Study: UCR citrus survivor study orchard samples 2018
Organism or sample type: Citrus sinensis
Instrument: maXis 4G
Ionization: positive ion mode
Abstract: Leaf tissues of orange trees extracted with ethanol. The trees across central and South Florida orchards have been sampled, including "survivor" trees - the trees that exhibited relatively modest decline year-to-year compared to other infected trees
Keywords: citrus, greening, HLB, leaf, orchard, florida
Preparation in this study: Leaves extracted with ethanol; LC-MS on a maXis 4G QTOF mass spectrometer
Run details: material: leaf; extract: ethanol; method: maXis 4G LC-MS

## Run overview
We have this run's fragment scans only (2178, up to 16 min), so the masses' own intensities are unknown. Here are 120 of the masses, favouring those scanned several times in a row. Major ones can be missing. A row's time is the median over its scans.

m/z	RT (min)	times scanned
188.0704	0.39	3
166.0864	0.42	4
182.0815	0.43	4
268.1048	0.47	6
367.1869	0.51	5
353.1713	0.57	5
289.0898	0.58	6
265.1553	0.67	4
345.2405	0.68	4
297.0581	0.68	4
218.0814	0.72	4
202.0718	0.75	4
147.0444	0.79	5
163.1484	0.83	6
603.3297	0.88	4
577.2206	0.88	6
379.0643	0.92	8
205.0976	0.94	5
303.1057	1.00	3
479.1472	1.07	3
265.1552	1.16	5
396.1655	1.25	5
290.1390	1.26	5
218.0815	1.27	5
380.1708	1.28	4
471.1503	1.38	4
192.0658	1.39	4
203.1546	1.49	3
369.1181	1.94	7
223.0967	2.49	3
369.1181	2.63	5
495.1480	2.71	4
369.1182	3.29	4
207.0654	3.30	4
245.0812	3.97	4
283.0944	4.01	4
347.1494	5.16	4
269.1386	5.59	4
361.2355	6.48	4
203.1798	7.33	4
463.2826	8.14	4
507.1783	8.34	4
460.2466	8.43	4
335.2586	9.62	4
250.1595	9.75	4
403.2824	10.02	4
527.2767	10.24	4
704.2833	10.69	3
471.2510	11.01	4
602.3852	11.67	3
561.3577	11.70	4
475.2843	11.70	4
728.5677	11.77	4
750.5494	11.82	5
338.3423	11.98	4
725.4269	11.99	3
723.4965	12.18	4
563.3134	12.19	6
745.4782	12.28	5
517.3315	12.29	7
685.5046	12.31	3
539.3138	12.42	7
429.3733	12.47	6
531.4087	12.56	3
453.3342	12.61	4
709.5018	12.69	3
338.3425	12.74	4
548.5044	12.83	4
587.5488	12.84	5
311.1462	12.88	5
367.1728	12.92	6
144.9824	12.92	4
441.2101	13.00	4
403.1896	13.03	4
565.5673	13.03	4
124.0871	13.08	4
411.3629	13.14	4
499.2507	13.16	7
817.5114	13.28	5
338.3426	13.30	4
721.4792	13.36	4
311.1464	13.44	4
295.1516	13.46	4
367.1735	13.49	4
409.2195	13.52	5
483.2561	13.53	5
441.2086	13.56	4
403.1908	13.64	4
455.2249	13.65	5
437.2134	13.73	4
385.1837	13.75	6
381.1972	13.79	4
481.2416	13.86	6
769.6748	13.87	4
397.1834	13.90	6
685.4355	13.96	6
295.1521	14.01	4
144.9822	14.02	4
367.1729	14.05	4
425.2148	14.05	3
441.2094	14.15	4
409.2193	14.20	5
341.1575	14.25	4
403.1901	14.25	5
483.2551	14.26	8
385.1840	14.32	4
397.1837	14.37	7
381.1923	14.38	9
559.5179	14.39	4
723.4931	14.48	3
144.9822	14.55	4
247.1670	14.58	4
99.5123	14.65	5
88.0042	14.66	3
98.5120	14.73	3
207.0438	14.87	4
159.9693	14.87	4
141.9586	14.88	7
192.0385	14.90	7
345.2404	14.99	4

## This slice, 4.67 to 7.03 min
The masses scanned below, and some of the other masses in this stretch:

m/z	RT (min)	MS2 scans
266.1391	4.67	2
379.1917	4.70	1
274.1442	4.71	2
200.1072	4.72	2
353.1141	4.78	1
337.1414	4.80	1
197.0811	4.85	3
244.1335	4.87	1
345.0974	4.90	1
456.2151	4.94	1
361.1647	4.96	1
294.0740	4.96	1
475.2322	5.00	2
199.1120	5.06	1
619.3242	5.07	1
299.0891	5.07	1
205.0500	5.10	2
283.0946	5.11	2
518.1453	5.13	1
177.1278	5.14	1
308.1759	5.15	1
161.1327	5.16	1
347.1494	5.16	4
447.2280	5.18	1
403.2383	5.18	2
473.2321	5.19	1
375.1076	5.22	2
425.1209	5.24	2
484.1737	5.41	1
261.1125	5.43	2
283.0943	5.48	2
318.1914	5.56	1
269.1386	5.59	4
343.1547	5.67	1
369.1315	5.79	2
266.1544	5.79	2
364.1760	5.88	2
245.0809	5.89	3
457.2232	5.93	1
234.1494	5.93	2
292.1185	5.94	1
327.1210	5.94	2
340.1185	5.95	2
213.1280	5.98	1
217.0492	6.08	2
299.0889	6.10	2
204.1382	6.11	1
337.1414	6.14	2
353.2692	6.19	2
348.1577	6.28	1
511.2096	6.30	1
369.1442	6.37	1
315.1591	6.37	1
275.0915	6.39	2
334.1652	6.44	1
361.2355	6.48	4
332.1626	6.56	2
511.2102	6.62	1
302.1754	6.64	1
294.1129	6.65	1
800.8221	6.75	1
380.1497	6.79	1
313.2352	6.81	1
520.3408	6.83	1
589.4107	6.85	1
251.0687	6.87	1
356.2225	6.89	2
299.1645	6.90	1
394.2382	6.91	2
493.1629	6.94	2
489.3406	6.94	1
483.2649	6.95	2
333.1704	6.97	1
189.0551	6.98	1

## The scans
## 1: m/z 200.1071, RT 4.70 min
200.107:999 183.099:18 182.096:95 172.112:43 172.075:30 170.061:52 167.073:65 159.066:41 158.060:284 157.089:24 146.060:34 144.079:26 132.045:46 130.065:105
Ion C13H14NO+, likely [M+H]+ of C13H13NO; structure open.
Peak assignments:
m/z 200.107 precursor
m/z 182.096 C13H12N+
m/z 172.112 C12H14N+
m/z 172.075 C11H10NO+
m/z 170.061 C11H8NO+
m/z 167.073 C12H9N+•
m/z 158.060 C10H8NO+
m/z 146.060 C9H8NO+
m/z 132.045 C8H6NO+
m/z 130.065 C9H8N+
Chance of each structure for C13H13NO [M+H]+:
3-(3'-Methyl-2'-butenylidene)-2-indolinone, CC(C)=CC=C1C(=O)Nc2ccccc21 13%
2-(3-methylbut-2-enylidene)-1H-indol-3-one, CC(C)=CC=C1Nc2ccccc2C1=O 13%
7,7-dimethyl-1H-pyrano[2,3-g]indole, CC1(C)C=Cc2c(ccc3cc[nH]c23)O1 6%
something else 68%

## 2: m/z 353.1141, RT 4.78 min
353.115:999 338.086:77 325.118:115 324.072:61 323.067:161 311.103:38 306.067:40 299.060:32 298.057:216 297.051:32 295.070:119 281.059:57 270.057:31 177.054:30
Precursor loses CO to 325.118, C2H2O to 311.103, C4H8 to 297.051. Candidate ion formulas, none certain: C19H17N2O5+ 0.23.

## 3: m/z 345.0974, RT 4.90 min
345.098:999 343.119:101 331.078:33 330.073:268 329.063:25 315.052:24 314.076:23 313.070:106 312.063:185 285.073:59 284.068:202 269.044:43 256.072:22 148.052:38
Ion C18H17O7+, likely [M+H]+ of C18H16O7; structure open. Likely class: Flavonoids.
Peak assignments:
m/z 345.098 precursor
m/z 330.073 C17H14O7+•
m/z 313.070 C17H13O6+
m/z 312.063 C17H12O6+•
m/z 284.068 C16H12O5+•
m/z 269.044 C15H9O5+
m/z 148.052 C9H8O2+•
Chance of each structure for C18H16O7 [M+H]+:
Cirsilineol, COc1cc(-c2cc(=O)c3c(O)c(OC)c(OC)cc3o2)ccc1O 50%
Eupatorin, COc1ccc(-c2cc(=O)c3c(O)c(OC)c(OC)cc3o2)cc1O 31%
something else 19%

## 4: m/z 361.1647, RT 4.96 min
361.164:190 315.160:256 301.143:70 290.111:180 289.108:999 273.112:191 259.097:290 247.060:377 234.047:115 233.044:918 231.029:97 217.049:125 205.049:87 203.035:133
Ion C20H25O6+, likely [M+H]+ of C20H24O6; structure open.
Peak assignments:
m/z 361.164 precursor
m/z 315.160 C19H23O4+
m/z 301.143 C18H21O4+
m/z 289.108 C16H17O5+
m/z 273.112 C16H17O4+
m/z 259.097 C15H15O4+
m/z 247.060 C13H11O5+
m/z 233.044 C12H9O5+
m/z 231.029 C12H7O5+
m/z 217.049 C12H9O4+
m/z 205.049 C11H9O4+
m/z 203.035 C11H7O4+

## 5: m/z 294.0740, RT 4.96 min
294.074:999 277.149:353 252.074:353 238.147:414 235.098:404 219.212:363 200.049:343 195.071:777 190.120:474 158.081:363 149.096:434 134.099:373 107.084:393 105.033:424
Composition C15H13NNaO4+; not identified further. This ion alone may not settle the call.

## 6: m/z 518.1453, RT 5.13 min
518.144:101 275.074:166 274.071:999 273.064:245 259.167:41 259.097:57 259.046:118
Composition C28H24NO9+; not identified further.
Peak assignments:
m/z 518.144 precursor
m/z 274.071 C14H12NO5+
m/z 273.064 C14H11NO5+•
m/z 259.097 C15H15O4+

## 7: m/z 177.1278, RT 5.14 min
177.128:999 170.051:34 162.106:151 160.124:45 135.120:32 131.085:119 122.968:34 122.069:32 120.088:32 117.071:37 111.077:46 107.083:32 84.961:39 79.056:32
Precursor loses C2H6O to 131.085. Fragments with one fitting formula: 131.085 C10H11+.

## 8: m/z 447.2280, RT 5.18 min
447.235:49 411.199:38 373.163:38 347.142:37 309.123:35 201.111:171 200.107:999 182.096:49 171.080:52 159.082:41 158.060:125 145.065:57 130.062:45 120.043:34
Ion formula probably C27H31N2O4+.
Peak assignments:
m/z 200.107 C13H14NO+
m/z 182.096 C13H12N+
m/z 171.080 C12H11O+
m/z 158.060 C10H8NO+
m/z 145.065 C10H9O+

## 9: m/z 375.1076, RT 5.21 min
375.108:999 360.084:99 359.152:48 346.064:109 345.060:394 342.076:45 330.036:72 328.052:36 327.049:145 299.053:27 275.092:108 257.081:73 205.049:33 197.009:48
Ion C19H19O8+, likely [M+H]+ of C19H18O8; structure open.
Peak assignments:
m/z 375.108 precursor
m/z 360.084 C18H16O8+•
m/z 345.060 C17H13O8+
m/z 327.049 C17H11O7+
m/z 275.092 C15H15O5+
m/z 257.081 C15H13O4+
m/z 205.049 C11H9O4+
m/z 197.009 C8H5O6+

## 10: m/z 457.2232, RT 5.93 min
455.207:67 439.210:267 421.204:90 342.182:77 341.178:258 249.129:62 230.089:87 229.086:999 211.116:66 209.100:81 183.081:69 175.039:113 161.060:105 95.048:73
Ion formula probably C26H33O7+.
Peak assignments:
m/z 439.210 C26H31O6+
m/z 229.086 C14H13O3+
m/z 183.081 C13H11O+
m/z 175.039 C10H7O3+
m/z 161.060 C10H9O2+
m/z 95.048 C6H7O+

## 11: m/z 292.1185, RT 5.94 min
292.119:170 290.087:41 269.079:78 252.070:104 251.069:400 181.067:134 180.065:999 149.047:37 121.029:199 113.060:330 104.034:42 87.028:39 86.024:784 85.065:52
Ion C15H18NO5+, likely [M+H]+ of C15H17NO5; structure open.
Peak assignments:
m/z 292.119 precursor
m/z 180.065 C9H10NO3+
m/z 121.029 C7H5O2+
m/z 113.060 C6H9O2+
m/z 104.034 C3H6NO3+
m/z 86.024 C3H4NO2+
m/z 85.065 C5H9O+
Chance of each structure for C15H17NO5 [M+H]+:
CON=CC(=O)c1ccc(OCC=C(C)C(=O)OC)cc1 46%
something else 54%

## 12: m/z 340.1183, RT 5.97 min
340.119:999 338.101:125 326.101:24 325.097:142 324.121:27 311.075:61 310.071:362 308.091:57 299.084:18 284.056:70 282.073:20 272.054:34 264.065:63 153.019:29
Ion C19H18NO5+, likely [M+H]+ of C19H17NO5; structure open.
Peak assignments:
m/z 340.119 precursor
m/z 310.071 C17H12NO5+
m/z 308.091 C18H14NO4+
m/z 264.065 C16H10NO3+
m/z 153.019 C7H5O4+
Chance of each structure for C19H17NO5 [M+H]+:
COc1c(O)ccc2c(=O)c3c(O)cc4c(c3[nH]c12)C=CC(C)(C)O4 20%
Citracridone III, Cn1c2c(O)c(O)ccc2c(=O)c2c(O)cc3c(c21)C=CC(C)(C)O3 5%
something else 75%

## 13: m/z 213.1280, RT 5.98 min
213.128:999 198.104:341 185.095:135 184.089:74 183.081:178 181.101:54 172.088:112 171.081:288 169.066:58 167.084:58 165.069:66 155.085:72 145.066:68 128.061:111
Composition C15H17O+; not identified further.
Peak assignments:
m/z 213.128 precursor
m/z 198.104 C14H14O+•
m/z 185.095 C13H13O+
m/z 184.089 C13H12O+•
m/z 181.101 C14H13+
m/z 172.088 C12H12O+•
m/z 171.081 C12H11O+
m/z 155.085 C12H11+
m/z 145.066 C10H9O+
m/z 128.061 C10H8+•

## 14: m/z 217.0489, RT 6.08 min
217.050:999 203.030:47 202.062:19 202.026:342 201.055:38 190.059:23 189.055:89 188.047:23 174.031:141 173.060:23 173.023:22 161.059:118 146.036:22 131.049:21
Ion C12H9O4+, likely [M+H]+ of C12H8O4; structure open. Likely class: Coumarins and derivatives.
Peak assignments:
m/z 217.050 precursor
m/z 202.026 C11H6O4+•
m/z 189.055 C11H9O3+
m/z 174.031 C10H6O3+•
m/z 173.060 C11H9O2+
m/z 161.059 C10H9O2+
m/z 131.049 C9H7O+

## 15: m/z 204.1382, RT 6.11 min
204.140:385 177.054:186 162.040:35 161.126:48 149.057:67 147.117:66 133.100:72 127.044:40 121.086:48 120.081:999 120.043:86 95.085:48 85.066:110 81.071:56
Ion C13H18NO+, likely [M+H]+ of C13H17NO; structure open.
Peak assignments:
m/z 204.140 precursor
m/z 147.117 C11H15+
m/z 120.081 C8H10N+
m/z 95.085 C7H11+
m/z 81.071 C6H9+

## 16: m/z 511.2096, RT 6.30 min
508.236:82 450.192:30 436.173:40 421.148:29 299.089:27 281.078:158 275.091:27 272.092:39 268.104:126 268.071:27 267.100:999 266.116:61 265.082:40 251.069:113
Composition C30H32NaO6+; not identified further.
Peak assignments:
m/z 281.078 C15H14NaO4+
m/z 267.100 C15H16NaO3+

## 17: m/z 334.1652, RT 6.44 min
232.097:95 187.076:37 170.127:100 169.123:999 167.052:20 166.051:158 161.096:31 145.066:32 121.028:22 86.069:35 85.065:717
Composition C18H24NO5+; not identified further.
Peak assignments:
m/z 232.097 C13H14NO3+
m/z 169.123 C10H17O2+
m/z 85.065 C5H9O+

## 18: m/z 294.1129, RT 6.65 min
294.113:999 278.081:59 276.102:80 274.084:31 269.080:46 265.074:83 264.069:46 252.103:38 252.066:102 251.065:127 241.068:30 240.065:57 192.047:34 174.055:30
Ion formula probably C18H16NO3+.

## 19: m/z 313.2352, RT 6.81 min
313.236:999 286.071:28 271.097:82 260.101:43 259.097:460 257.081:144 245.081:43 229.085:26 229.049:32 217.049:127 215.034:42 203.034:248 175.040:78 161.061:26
Ion formula probably C16H34NaO4+. This ion alone may not settle the call.

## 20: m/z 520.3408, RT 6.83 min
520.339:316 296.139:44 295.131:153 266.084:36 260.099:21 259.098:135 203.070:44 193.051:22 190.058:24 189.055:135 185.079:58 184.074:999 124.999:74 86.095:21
A weak lead: LPC 18:2, C26H50NO7P, [M+H]+.
Peak assignments:
m/z 520.339 precursor
m/z 295.131 C12H24O6P+
m/z 203.070 C12H11O3+
m/z 189.055 C11H9O3+
m/z 184.074 C5H15NO4P+
m/z 124.999 C2H6O4P+

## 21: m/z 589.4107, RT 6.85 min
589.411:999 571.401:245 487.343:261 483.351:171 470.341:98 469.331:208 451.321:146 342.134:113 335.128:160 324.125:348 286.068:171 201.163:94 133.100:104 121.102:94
Ion formula probably C35H57O7+.

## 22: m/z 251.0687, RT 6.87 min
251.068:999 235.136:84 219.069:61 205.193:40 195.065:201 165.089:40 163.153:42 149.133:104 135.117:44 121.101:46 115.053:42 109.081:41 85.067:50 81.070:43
Fragments with one fitting formula: 81.070 C6H9+.

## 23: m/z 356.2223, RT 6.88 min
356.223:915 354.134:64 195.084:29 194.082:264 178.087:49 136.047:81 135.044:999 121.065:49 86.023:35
Composition C22H30NO3+; not identified further.
Peak assignments:
m/z 356.223 precursor
m/z 194.082 C10H12NO3+
m/z 178.087 C10H12NO2+
m/z 135.044 C8H7O2+
m/z 121.065 C8H9O+

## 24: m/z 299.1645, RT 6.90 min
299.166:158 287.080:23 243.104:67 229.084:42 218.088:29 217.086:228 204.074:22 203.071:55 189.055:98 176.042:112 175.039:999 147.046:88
Ion C19H23O3+, likely [M+H]+ of C19H22O3; structure open. A better scan would help confirm this.
Peak assignments:
m/z 299.166 precursor
m/z 217.086 C13H13O3+
m/z 203.071 C12H11O3+
m/z 189.055 C11H9O3+
m/z 175.039 C10H7O3+

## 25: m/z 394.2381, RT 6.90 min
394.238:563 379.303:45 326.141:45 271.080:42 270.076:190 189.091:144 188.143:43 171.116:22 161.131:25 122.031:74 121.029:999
Composition C25H32NO3+; not identified further.
Peak assignments:
m/z 394.238 precursor
m/z 189.091 C12H13O2+
m/z 188.143 C13H18N+
m/z 121.029 C7H5O2+

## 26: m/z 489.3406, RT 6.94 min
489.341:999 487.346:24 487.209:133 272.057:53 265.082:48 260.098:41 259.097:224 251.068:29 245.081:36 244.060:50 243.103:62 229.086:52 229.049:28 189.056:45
Ion formula probably C24H50NaO8+. This ion alone may not settle the call.

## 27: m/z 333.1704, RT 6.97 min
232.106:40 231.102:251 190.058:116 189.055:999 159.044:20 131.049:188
Ion C19H25O5+, likely [M+H]+ of C19H24O5; structure open. Likely class: Coumarins and derivatives.
Peak assignments:
m/z 231.102 C14H15O3+
m/z 189.055 C11H9O3+
m/z 131.049 C9H7O+

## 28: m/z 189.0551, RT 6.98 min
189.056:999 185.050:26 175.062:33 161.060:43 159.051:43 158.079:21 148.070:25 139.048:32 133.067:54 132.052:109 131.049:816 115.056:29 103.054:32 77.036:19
Composition C11H9O3+; not identified further. Possibly formed in the source.
Peak assignments:
m/z 189.056 precursor
m/z 161.060 C10H9O2+
m/z 131.049 C9H7O+

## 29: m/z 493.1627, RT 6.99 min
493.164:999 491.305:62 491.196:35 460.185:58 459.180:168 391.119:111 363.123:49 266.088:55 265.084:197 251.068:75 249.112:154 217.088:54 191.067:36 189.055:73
Ion formula probably C29H26NaO6+. A better scan would help confirm this.

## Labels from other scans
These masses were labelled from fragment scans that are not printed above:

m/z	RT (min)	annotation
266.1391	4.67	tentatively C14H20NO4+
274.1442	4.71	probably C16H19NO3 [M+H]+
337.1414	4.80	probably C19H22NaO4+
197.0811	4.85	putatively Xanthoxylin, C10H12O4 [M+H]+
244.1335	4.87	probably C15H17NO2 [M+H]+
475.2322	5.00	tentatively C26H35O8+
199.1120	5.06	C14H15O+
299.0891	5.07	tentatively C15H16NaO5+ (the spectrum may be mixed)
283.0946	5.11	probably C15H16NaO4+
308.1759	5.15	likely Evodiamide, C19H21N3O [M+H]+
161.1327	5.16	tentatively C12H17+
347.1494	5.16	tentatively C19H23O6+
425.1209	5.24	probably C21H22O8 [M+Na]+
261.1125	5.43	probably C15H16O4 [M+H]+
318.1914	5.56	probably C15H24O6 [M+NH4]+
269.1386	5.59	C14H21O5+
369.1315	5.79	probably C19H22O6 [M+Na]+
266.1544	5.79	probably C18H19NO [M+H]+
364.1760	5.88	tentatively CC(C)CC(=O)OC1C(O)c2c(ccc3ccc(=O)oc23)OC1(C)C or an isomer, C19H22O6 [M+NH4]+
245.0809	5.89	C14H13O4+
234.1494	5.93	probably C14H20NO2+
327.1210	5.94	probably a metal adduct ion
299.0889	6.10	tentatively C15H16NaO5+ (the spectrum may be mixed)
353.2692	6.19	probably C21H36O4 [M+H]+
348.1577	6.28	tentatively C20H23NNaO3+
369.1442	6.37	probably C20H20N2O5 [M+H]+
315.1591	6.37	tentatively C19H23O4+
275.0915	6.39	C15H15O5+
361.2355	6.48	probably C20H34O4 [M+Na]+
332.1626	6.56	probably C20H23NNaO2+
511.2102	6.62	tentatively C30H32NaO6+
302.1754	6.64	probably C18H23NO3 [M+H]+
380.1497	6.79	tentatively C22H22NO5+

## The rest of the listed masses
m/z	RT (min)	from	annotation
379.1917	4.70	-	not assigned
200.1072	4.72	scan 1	probably C13H13NO [M+H]+
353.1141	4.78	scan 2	not assigned
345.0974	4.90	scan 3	probably C18H16O7 [M+H]+
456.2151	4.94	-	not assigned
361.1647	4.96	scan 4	probably C20H24O6 [M+H]+
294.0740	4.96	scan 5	probably C15H13NNaO4+
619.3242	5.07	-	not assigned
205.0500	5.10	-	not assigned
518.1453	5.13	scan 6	C28H24NO9+
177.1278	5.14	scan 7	not assigned
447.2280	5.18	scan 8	tentatively C27H31N2O4+
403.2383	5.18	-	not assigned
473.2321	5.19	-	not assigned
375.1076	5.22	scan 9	probably C19H18O8 [M+H]+
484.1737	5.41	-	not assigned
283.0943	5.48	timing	probably [M+Na]+ of the molecule that gives 261.1125 (C15H16O4)
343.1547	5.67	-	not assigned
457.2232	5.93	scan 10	tentatively C26H33O7+
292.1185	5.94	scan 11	probably C15H17NO5 [M+H]+
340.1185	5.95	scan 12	probably C19H17NO5 [M+H]+
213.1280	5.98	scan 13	C15H17O+
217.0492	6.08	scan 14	probably C12H8O4 [M+H]+
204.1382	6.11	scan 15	probably C13H17NO [M+H]+
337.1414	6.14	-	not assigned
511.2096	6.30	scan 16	C30H32NaO6+
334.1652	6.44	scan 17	C18H24NO5+
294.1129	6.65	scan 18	tentatively C18H16NO3+
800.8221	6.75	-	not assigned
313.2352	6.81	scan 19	tentatively C16H34NaO4+
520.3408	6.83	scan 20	tentatively LPC 18:2, C26H50NO7P [M+H]+
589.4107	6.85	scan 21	tentatively C35H57O7+
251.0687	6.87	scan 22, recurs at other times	not assigned (perhaps background, or a peak's tail)
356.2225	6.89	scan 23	C22H30NO3+
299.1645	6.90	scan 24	probably C19H22O3 [M+H]+
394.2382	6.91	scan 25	C25H32NO3+
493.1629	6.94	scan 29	tentatively C29H26NaO6+
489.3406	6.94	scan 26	tentatively C24H50NaO8+
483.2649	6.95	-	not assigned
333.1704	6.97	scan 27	probably C19H24O5 [M+H]+
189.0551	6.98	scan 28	probably C11H9O3+

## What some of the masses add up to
- At 5.43 min, 2 masses probably come from one molecule, C15H16O4: 261.1125 [M+H]+ and 283.0943 [M+Na]+.